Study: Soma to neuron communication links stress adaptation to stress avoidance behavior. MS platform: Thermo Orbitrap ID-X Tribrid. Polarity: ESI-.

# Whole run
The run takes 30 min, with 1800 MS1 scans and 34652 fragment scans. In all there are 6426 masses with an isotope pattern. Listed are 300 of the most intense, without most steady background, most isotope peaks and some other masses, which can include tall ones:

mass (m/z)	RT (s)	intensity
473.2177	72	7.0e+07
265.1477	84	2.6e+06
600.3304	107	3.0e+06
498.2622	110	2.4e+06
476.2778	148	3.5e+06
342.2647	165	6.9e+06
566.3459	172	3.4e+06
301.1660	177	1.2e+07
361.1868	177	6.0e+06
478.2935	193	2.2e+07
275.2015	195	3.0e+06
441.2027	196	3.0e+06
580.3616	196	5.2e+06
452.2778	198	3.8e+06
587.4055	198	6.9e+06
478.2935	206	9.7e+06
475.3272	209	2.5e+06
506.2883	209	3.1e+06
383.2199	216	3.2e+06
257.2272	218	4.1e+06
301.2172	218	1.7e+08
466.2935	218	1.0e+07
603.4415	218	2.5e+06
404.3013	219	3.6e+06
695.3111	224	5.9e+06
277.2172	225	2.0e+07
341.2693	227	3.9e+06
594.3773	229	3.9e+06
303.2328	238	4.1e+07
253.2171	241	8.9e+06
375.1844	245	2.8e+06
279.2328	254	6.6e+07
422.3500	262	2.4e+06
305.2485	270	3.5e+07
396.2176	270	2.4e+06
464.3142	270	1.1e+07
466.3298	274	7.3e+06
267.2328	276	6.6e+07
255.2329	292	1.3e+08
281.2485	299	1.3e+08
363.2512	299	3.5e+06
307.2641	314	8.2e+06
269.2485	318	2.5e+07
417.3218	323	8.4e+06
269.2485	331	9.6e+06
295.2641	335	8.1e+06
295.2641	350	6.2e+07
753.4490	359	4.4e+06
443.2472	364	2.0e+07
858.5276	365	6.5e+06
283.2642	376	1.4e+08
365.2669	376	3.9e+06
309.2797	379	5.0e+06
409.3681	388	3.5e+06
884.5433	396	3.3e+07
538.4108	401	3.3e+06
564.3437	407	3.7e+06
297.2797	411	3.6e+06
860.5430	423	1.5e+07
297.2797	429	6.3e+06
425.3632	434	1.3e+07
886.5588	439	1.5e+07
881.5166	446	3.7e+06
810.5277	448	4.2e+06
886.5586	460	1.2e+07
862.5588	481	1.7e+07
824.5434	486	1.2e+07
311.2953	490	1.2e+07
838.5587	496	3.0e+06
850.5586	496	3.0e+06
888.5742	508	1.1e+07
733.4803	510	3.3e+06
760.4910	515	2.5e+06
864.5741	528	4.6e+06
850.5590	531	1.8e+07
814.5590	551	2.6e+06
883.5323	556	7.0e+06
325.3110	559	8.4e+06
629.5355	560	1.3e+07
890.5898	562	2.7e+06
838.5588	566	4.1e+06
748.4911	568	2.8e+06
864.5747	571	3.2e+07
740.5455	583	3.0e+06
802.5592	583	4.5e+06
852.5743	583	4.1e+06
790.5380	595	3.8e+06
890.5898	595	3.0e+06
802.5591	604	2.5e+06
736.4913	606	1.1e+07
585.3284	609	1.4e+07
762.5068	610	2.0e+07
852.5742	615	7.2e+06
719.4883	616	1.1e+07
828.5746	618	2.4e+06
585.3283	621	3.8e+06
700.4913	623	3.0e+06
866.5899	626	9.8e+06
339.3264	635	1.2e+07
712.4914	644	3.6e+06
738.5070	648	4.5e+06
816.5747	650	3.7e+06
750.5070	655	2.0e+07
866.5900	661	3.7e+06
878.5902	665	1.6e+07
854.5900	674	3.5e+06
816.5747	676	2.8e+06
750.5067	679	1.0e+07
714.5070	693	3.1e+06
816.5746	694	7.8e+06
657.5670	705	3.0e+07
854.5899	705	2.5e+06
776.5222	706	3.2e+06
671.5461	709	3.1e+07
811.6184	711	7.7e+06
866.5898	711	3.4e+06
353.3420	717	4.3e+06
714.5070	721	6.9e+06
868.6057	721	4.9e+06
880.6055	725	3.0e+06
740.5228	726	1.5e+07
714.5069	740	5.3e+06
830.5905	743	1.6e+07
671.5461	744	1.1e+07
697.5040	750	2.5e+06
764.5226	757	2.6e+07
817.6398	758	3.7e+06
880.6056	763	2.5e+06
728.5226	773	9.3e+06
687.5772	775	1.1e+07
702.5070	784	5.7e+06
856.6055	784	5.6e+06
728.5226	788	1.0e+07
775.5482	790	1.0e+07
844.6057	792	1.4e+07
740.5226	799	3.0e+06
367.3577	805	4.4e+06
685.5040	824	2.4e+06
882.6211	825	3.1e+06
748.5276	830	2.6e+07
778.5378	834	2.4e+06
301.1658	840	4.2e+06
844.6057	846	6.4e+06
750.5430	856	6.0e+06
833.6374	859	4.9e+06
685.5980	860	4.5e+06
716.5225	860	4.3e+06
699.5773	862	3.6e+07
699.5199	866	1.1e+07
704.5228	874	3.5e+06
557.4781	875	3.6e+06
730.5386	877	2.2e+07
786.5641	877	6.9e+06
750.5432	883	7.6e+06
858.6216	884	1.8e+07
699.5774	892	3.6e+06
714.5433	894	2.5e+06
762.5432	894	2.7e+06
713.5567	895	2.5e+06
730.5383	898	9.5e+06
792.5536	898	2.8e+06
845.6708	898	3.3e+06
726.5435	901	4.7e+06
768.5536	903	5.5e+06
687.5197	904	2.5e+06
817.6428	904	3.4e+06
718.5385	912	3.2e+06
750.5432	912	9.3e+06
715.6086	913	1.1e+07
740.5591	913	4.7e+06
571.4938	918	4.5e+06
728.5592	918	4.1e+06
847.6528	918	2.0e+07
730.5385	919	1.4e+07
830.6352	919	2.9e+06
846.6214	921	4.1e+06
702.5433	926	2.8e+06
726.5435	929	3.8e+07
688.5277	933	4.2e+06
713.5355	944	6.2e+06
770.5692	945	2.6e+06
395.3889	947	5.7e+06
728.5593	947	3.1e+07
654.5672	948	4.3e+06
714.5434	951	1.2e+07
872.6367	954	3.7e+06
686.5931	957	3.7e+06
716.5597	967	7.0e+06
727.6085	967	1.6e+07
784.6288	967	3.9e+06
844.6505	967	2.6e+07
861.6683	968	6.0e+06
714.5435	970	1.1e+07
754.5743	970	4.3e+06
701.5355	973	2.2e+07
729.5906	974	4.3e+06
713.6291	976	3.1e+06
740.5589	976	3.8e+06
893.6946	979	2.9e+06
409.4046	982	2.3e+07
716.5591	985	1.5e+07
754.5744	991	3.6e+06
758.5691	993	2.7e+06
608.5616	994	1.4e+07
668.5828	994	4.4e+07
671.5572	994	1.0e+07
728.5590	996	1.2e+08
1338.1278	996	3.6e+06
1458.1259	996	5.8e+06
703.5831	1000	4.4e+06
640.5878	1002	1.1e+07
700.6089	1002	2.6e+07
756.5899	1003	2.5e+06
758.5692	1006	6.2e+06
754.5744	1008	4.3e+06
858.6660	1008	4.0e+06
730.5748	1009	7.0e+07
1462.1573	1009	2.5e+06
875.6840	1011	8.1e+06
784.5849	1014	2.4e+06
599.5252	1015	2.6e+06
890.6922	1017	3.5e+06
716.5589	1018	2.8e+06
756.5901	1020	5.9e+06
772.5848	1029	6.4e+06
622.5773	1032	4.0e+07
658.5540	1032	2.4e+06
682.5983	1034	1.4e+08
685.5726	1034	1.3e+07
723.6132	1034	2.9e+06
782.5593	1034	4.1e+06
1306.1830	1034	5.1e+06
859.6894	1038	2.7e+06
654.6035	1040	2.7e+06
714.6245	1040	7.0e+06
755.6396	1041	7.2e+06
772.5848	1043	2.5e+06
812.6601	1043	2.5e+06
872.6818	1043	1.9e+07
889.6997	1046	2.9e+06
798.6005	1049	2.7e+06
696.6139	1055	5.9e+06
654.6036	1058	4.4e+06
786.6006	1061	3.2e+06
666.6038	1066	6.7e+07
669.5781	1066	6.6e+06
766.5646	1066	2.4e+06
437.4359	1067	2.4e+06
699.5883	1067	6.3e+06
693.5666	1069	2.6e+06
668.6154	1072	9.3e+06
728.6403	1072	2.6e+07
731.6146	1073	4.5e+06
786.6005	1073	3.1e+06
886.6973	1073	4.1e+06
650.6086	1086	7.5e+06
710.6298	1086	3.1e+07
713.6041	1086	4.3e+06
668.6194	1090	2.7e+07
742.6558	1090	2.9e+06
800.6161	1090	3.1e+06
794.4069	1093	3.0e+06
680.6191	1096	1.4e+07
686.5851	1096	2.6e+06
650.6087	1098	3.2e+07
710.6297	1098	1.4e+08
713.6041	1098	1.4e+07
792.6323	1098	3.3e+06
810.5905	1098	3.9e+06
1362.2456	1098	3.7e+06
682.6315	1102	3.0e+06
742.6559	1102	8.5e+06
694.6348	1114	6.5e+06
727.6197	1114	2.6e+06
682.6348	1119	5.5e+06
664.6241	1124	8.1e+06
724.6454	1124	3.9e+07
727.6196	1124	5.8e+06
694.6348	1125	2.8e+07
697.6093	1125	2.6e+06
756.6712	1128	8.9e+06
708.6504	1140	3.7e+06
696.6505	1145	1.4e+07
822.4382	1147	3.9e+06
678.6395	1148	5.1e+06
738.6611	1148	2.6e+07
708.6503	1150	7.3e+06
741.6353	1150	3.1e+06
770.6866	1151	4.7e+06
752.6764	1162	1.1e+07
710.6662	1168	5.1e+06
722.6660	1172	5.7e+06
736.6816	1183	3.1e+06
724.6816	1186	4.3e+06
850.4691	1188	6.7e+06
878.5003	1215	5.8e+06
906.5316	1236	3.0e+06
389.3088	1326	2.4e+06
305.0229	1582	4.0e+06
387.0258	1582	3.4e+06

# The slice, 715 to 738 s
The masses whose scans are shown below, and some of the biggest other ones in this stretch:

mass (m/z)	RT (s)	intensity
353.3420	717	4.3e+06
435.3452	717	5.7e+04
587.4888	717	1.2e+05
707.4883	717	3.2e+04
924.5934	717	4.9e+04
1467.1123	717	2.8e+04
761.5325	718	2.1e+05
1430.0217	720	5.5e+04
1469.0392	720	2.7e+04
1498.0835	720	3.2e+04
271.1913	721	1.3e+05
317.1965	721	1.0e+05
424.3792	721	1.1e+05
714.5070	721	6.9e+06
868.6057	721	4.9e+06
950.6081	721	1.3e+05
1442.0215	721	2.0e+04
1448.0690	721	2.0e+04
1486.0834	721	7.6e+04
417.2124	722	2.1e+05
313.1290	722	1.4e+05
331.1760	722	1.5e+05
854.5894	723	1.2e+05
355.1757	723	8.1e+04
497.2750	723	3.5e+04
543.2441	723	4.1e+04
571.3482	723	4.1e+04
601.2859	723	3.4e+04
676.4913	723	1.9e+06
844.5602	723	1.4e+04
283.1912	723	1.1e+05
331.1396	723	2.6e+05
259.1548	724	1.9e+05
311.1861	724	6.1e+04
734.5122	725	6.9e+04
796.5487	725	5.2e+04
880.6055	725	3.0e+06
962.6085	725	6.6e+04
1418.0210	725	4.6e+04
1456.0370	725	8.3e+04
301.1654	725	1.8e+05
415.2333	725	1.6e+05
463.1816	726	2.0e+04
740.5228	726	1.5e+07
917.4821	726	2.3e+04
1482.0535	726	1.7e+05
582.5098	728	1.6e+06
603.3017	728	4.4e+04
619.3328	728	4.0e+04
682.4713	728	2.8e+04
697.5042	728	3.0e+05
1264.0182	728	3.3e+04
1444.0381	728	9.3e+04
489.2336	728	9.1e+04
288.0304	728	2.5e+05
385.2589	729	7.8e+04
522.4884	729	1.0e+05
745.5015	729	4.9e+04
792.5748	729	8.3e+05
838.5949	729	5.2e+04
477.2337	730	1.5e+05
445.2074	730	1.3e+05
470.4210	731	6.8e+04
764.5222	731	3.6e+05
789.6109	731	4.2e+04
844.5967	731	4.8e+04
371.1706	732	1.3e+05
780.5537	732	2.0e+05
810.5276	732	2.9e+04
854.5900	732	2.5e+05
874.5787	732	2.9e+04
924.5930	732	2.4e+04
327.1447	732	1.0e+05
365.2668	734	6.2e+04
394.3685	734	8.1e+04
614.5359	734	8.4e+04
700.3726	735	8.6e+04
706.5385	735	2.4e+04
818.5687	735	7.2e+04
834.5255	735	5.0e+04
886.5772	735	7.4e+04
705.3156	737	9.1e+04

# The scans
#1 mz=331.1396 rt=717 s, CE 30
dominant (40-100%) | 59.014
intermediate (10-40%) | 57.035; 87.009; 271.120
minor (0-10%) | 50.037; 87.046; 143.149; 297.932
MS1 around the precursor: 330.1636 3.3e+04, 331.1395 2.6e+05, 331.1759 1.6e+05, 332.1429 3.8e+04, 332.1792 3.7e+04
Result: Fragments: 87.046 C4H7O2-, 87.009 C3H3O3-, 59.014 C2H3O2-, 57.035 C3H5O-. Composition C15H23O8-; not identified further.

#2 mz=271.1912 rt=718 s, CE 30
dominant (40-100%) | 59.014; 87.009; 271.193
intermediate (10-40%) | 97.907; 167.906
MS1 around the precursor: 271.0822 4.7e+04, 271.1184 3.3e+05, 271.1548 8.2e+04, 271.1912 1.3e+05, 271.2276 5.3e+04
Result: Assigned product ions: 87.009 C3H3O3-, 59.014 C2H3O2-. Composition C15H27O4-; not identified further.

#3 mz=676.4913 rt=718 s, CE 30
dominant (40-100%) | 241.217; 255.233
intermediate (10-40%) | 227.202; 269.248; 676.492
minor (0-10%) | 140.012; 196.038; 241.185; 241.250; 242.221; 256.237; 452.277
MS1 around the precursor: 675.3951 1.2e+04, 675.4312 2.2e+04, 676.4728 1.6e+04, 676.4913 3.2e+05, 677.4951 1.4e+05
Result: Fragments: 269.248 C17H33O2-, 255.233 C16H31O2-, 241.217 C15H29O2-, 227.202 C14H27O2-. phosphatidylethanolamine; PE 31:0; C36H72NO8P; [M-H]-. Only the total of carbons and double bonds is known.

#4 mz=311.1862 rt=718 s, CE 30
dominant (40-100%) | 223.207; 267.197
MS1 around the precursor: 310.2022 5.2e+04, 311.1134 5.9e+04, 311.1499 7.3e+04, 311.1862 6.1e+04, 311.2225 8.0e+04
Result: Composition C17H27O5-; not identified further.

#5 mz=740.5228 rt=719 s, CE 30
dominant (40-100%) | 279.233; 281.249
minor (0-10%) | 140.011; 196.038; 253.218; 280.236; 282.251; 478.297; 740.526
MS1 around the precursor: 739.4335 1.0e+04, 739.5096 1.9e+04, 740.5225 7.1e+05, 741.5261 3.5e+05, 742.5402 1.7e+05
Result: phosphatidylethanolamine; PE 18:1_18:2; C41H76NO8P; [M-H]-.

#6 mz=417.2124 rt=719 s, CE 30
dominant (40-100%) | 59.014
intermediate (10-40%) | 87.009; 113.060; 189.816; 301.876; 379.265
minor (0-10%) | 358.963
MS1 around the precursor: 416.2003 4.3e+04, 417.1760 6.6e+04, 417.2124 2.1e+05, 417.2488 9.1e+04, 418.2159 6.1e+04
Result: Assigned ions: 113.060 C6H9O2-, 87.009 C3H3O3-, 59.014 C2H3O2-. Composition C20H33O9-; not identified further.

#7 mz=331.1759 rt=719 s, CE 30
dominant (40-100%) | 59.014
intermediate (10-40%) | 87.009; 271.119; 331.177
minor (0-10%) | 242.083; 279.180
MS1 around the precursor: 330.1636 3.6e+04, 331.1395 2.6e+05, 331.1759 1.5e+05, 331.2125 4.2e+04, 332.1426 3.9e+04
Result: Composition C16H27O7-; not identified further.

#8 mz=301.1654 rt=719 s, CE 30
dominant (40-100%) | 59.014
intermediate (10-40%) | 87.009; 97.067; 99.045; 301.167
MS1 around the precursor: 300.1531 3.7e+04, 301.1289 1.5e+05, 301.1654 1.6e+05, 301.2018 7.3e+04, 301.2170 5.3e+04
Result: Fragment formulas: 99.045 C5H7O2-, 97.067 C6H9O-, 87.009 C3H3O3-, 59.014 C2H3O2-. Composition C15H25O6-; not identified further.

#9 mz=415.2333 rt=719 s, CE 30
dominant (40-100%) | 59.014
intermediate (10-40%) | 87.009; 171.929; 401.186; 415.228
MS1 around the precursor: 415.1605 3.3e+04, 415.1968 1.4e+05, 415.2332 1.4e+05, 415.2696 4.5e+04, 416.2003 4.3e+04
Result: Assigned product ions: 87.009 C3H3O3-, 59.014 C2H3O2-. Composition C21H35O8-; not identified further.

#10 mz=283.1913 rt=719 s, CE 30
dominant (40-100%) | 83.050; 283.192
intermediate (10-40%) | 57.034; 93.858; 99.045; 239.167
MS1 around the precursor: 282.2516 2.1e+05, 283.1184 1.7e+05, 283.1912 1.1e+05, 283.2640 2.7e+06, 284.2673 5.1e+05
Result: Composition C16H27O4-; not identified further.

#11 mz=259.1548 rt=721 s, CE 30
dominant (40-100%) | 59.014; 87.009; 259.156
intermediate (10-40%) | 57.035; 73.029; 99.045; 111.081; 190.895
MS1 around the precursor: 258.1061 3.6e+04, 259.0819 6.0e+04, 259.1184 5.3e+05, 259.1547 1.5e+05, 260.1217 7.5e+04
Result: Assigned product ions: 87.009 C3H3O3-, 59.014 C2H3O2-, 57.035 C3H5O-. Composition C13H23O5-; not identified further.

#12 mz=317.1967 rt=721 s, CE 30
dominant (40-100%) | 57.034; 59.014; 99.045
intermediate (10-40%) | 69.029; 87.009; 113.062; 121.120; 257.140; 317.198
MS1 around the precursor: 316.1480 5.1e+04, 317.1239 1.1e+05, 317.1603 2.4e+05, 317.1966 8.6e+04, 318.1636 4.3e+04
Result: Composition C16H29O6-; not identified further.

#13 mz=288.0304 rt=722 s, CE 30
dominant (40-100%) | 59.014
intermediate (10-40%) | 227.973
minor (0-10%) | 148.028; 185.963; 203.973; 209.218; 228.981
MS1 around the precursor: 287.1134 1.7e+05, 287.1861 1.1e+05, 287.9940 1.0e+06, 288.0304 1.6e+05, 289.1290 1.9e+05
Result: Formula candidates: C11H12Cl2N3O2-, score 0.44. The spectrum may be mixed.

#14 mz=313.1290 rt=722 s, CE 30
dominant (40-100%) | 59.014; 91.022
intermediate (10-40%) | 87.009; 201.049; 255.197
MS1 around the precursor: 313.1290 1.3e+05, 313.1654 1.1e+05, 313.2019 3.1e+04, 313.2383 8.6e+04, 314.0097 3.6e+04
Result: Ion formula probably C15H21O7-. A better scan would help confirm this. The spectrum may be mixed.

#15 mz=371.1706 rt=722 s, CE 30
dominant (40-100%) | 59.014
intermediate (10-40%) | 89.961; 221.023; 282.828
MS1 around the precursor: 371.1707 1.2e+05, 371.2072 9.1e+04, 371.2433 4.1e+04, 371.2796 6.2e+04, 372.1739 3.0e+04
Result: Ion formula probably C18H27O8-. The spectrum may be mixed.

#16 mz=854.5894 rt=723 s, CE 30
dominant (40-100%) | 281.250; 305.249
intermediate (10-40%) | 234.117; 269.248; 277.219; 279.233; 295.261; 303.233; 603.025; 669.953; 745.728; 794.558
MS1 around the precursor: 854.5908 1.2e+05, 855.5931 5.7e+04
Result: Ion C47H85NO10P-, likely [M+CH3COO]- of C45H82NO8P; structure open. Class: Glycerophospholipids.

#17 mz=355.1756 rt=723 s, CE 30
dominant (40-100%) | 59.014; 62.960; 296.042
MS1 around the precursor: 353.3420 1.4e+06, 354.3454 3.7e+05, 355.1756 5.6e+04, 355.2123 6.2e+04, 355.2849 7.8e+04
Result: Ion formula probably C18H27O7-. The spectrum may be mixed.

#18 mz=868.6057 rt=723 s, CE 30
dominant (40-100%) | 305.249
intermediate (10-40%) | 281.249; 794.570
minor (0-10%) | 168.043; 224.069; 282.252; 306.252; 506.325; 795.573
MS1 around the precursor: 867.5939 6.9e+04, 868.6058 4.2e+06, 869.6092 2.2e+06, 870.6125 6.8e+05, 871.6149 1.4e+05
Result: The fragments point to phosphatidylcholine: PC 18:1_20:3, C46H84NO8P, [M+CH3COO]-.

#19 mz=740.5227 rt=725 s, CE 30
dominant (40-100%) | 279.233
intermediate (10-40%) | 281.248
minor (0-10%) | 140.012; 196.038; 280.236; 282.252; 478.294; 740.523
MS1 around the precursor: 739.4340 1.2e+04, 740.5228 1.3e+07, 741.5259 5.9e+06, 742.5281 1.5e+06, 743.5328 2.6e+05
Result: Assigned ions: 281.248 C18H33O2-, 279.233 C18H31O2-. Fragments are those of a phosphatidylethanolamine. Mass fits PE 18:1_18:2, C41H76NO8P, as [M-H]-.

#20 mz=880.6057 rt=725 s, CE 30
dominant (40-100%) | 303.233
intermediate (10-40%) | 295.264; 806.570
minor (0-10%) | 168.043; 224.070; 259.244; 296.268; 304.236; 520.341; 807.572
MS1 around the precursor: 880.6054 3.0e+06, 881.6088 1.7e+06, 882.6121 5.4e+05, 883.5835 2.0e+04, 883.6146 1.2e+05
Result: Level 3: PC 19:1_20:4 | C47H84NO8P | [M+CH3COO]-. Double-bond positions are not determined.

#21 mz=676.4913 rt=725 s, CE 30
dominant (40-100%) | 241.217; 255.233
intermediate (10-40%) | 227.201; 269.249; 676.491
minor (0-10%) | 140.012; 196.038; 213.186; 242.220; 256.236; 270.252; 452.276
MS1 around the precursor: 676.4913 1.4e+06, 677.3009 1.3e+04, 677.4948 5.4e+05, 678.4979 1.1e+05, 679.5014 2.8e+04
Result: Peaks explained: 255.233 C16H31O2-, 241.217 C15H29O2-. PE 31:0, C36H72NO8P, [M-H]-; phosphatidylethanolamine by its class-specific fragments.

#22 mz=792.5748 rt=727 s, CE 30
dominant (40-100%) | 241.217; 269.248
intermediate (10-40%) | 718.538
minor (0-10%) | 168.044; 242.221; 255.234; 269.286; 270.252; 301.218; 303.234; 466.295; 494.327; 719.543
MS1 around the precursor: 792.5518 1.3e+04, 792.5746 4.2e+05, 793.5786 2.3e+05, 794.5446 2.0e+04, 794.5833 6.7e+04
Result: Level 3: PC 15:0_17:0 | C40H80NO8P | [M+CH3COO]-. The spectrum gives chain length, not branching or attachment site.

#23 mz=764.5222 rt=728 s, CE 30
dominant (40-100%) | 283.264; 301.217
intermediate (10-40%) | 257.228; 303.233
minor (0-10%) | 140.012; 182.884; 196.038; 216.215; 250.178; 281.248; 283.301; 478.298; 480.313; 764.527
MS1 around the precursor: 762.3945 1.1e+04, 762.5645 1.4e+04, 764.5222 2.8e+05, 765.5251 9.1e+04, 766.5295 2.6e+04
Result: Fragments: 301.217 C20H29O2-, 283.264 C18H35O2-, 257.228 C19H29-. Fragments are those of a phosphatidylethanolamine. Mass fits PE 18:0_20:5, C43H76NO8P, as [M-H]-.

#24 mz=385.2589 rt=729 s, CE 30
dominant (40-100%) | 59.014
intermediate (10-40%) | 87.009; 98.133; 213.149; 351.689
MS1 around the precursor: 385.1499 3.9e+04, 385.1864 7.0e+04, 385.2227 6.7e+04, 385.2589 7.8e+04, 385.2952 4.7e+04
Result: Peaks explained: 87.009 C3H3O3-, 59.014 C2H3O2-. Composition C21H37O6-; not identified further.

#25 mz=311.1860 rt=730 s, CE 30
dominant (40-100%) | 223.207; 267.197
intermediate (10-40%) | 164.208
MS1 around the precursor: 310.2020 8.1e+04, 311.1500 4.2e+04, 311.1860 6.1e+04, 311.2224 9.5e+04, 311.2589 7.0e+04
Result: Composition C17H27O5-; not identified further.

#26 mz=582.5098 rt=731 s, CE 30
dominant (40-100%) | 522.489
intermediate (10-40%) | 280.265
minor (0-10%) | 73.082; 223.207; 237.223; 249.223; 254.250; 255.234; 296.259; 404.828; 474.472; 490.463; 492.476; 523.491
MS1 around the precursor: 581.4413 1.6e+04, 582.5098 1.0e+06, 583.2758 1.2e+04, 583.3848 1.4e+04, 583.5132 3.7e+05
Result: [M+CH3COO]- of Cer 33:1;O2, C33H65NO3.

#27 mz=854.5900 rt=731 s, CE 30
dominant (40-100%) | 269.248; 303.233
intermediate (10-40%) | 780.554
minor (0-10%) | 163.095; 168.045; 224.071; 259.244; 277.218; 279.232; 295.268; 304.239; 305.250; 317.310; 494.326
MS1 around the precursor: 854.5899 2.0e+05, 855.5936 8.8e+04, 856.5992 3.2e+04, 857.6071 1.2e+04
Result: Peaks explained: 303.233 C20H31O2-, 269.248 C17H33O2-. Level 3: PC 17:0_20:4 | C45H82NO8P | [M+CH3COO]-.

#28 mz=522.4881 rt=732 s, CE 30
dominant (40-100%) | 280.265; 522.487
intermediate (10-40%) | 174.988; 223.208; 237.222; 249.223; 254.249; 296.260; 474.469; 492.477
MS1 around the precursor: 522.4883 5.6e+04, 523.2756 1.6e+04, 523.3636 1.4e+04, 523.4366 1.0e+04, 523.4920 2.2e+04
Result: Elutes with scan 26, and the two masses fit one molecule, C33H65NO3, as [M+CH3COO]- there and [M-H]- here. That would make the ion C33H64NO3-.

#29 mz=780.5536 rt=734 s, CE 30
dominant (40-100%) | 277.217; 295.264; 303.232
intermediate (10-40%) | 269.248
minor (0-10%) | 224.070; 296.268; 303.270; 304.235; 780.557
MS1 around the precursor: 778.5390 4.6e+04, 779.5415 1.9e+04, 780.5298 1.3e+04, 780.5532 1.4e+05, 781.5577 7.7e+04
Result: Fragments: 303.270 C21H35O-, 303.232 C20H31O2-, 295.264 C19H35O2-, 277.217 C18H29O2-, 269.248 C17H33O2-, 224.070 C7H15NO5P-. Ion C44H79NO8P-, likely [M-H]- of C44H80NO8P; structure open. Class: Glycerophospholipids.

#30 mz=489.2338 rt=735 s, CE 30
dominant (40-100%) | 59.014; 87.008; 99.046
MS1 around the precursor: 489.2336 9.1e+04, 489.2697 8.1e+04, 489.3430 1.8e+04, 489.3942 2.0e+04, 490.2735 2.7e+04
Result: Ion formula probably C23H37O11-. Another ion of the same compound would help confirm this. The spectrum may be mixed.

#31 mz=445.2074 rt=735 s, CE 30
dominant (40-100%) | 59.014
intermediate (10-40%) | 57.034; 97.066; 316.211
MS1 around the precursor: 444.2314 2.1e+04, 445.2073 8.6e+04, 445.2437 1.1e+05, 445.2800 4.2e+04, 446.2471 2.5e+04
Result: Ion formula probably C21H33O10-. The spectrum may be mixed.

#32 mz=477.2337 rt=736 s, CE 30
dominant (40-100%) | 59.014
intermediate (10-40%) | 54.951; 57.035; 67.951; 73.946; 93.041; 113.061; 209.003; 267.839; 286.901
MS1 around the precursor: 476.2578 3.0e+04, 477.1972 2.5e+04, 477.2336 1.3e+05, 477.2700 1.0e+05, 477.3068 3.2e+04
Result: Composition C22H37O11-; not identified further. A better scan would help confirm this. The spectrum may be mixed.

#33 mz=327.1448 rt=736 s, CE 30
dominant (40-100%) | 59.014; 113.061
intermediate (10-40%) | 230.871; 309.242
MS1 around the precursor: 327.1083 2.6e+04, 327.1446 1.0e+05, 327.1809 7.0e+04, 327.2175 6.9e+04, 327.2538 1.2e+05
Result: Peaks explained: 113.061 C6H9O2-, 59.014 C2H3O2-. Ion formula probably C16H23O7-. The spectrum may be mixed.

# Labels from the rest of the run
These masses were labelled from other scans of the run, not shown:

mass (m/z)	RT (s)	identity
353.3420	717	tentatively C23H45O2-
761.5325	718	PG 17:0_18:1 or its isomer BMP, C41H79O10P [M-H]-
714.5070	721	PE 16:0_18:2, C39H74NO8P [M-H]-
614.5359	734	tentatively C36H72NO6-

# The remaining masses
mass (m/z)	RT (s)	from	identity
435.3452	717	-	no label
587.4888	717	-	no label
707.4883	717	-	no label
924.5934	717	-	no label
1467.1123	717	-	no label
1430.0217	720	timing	probably [2M-H]- of the molecule that gives 714.5070 (PE 16:0_18:2)
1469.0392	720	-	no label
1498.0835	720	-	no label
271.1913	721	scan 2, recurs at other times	C15H27O4- (perhaps background, or a peak's tail)
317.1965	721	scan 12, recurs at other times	C16H29O6- (perhaps background, or a peak's tail)
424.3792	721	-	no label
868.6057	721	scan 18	PC 18:1_20:3, C46H84NO8P [M+CH3COO]-
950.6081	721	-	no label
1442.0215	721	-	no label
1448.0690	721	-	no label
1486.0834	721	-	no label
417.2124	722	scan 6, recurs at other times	C20H33O9- (perhaps background, or a peak's tail)
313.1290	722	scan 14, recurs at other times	tentatively C15H21O7- (the spectrum may be mixed) (perhaps background, or a peak's tail)
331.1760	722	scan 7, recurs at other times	C16H27O7- (perhaps background, or a peak's tail)
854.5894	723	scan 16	probably C45H82NO8P [M+CH3COO]-
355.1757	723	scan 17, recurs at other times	tentatively C18H27O7- (the spectrum may be mixed) (perhaps background, or a peak's tail)
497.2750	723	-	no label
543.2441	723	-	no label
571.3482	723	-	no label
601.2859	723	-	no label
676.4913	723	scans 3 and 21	PE 31:0, C36H72NO8P [M-H]-
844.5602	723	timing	probably [M+Cl]- of the molecule that gives 868.6057 (PC 18:1_20:3)
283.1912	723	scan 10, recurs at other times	C16H27O4- (perhaps background, or a peak's tail)
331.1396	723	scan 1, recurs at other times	C15H23O8- (perhaps background, or a peak's tail)
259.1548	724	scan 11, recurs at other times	C13H23O5- (perhaps background, or a peak's tail)
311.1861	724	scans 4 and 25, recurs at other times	C17H27O5- (perhaps background, or a peak's tail)
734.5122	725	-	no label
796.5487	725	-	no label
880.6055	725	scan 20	PC 19:1_20:4, C47H84NO8P [M+CH3COO]-
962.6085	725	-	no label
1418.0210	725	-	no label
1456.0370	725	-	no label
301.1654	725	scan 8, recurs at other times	C15H25O6- (perhaps background, or a peak's tail)
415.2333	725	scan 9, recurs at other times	C21H35O8- (perhaps background, or a peak's tail)
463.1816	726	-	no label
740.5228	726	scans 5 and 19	PE 18:1_18:2, C41H76NO8P [M-H]-
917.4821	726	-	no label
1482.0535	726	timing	probably [2M-H]- of the molecule that gives 740.5228 (PE 18:1_18:2)
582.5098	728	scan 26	Cer 33:1;O2, C33H65NO3 [M+CH3COO]-
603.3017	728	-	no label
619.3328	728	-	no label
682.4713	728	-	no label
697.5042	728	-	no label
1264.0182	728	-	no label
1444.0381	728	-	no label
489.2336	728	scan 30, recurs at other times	tentatively C23H37O11- (the spectrum may be mixed) (perhaps background, or a peak's tail)
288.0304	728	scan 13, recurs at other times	no label (perhaps background, or a peak's tail)
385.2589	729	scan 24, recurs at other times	C21H37O6- (perhaps background, or a peak's tail)
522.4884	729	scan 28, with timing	probably [M-H]- of the molecule that gives 582.5098 (Cer 33:1;O2)
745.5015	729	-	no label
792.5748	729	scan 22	PC 15:0_17:0, C40H80NO8P [M+CH3COO]-
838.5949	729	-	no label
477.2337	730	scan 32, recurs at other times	probably C22H37O11- (the spectrum may be mixed) (perhaps background, or a peak's tail)
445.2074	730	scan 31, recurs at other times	tentatively C21H33O10- (the spectrum may be mixed) (perhaps background, or a peak's tail)
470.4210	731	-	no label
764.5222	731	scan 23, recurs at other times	PE 18:0_20:5, C43H76NO8P [M-H]- (perhaps background, or a peak's tail)
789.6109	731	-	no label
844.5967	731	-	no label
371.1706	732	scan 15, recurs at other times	tentatively C18H27O8- (the spectrum may be mixed) (perhaps background, or a peak's tail)
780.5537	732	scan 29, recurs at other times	probably C44H80NO8P [M-H]- (perhaps background, or a peak's tail)
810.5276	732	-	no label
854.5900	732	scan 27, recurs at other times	PC 17:0_20:4, C45H82NO8P [M+CH3COO]- (perhaps background, or a peak's tail)
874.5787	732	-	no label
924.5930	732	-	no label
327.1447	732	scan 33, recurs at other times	tentatively C16H23O7- (the spectrum may be mixed) (perhaps background, or a peak's tail)
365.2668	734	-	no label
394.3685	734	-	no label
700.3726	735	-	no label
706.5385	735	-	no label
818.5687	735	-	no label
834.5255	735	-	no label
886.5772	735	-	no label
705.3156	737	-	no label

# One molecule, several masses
- At 721 s, 2 masses probably come from one molecule, PC 18:1_20:3 (C46H84NO8P): 868.6057 [M+CH3COO]- and 844.5602 [M+Cl]-.
- At 721 s, 2 masses probably come from one molecule, PE 16:0_18:2 (C39H74NO8P): 714.5070 [M-H]- and 1430.0217 [2M-H]-.
- At 726 s, 2 masses probably come from one molecule, PE 18:1_18:2 (C41H76NO8P): 740.5228 [M-H]- and 1482.0535 [2M-H]-.
- At 728 s, 2 masses probably come from one molecule, Cer 33:1;O2 (C33H65NO3): 582.5098 [M+CH3COO]- and 522.4884 [M-H]-.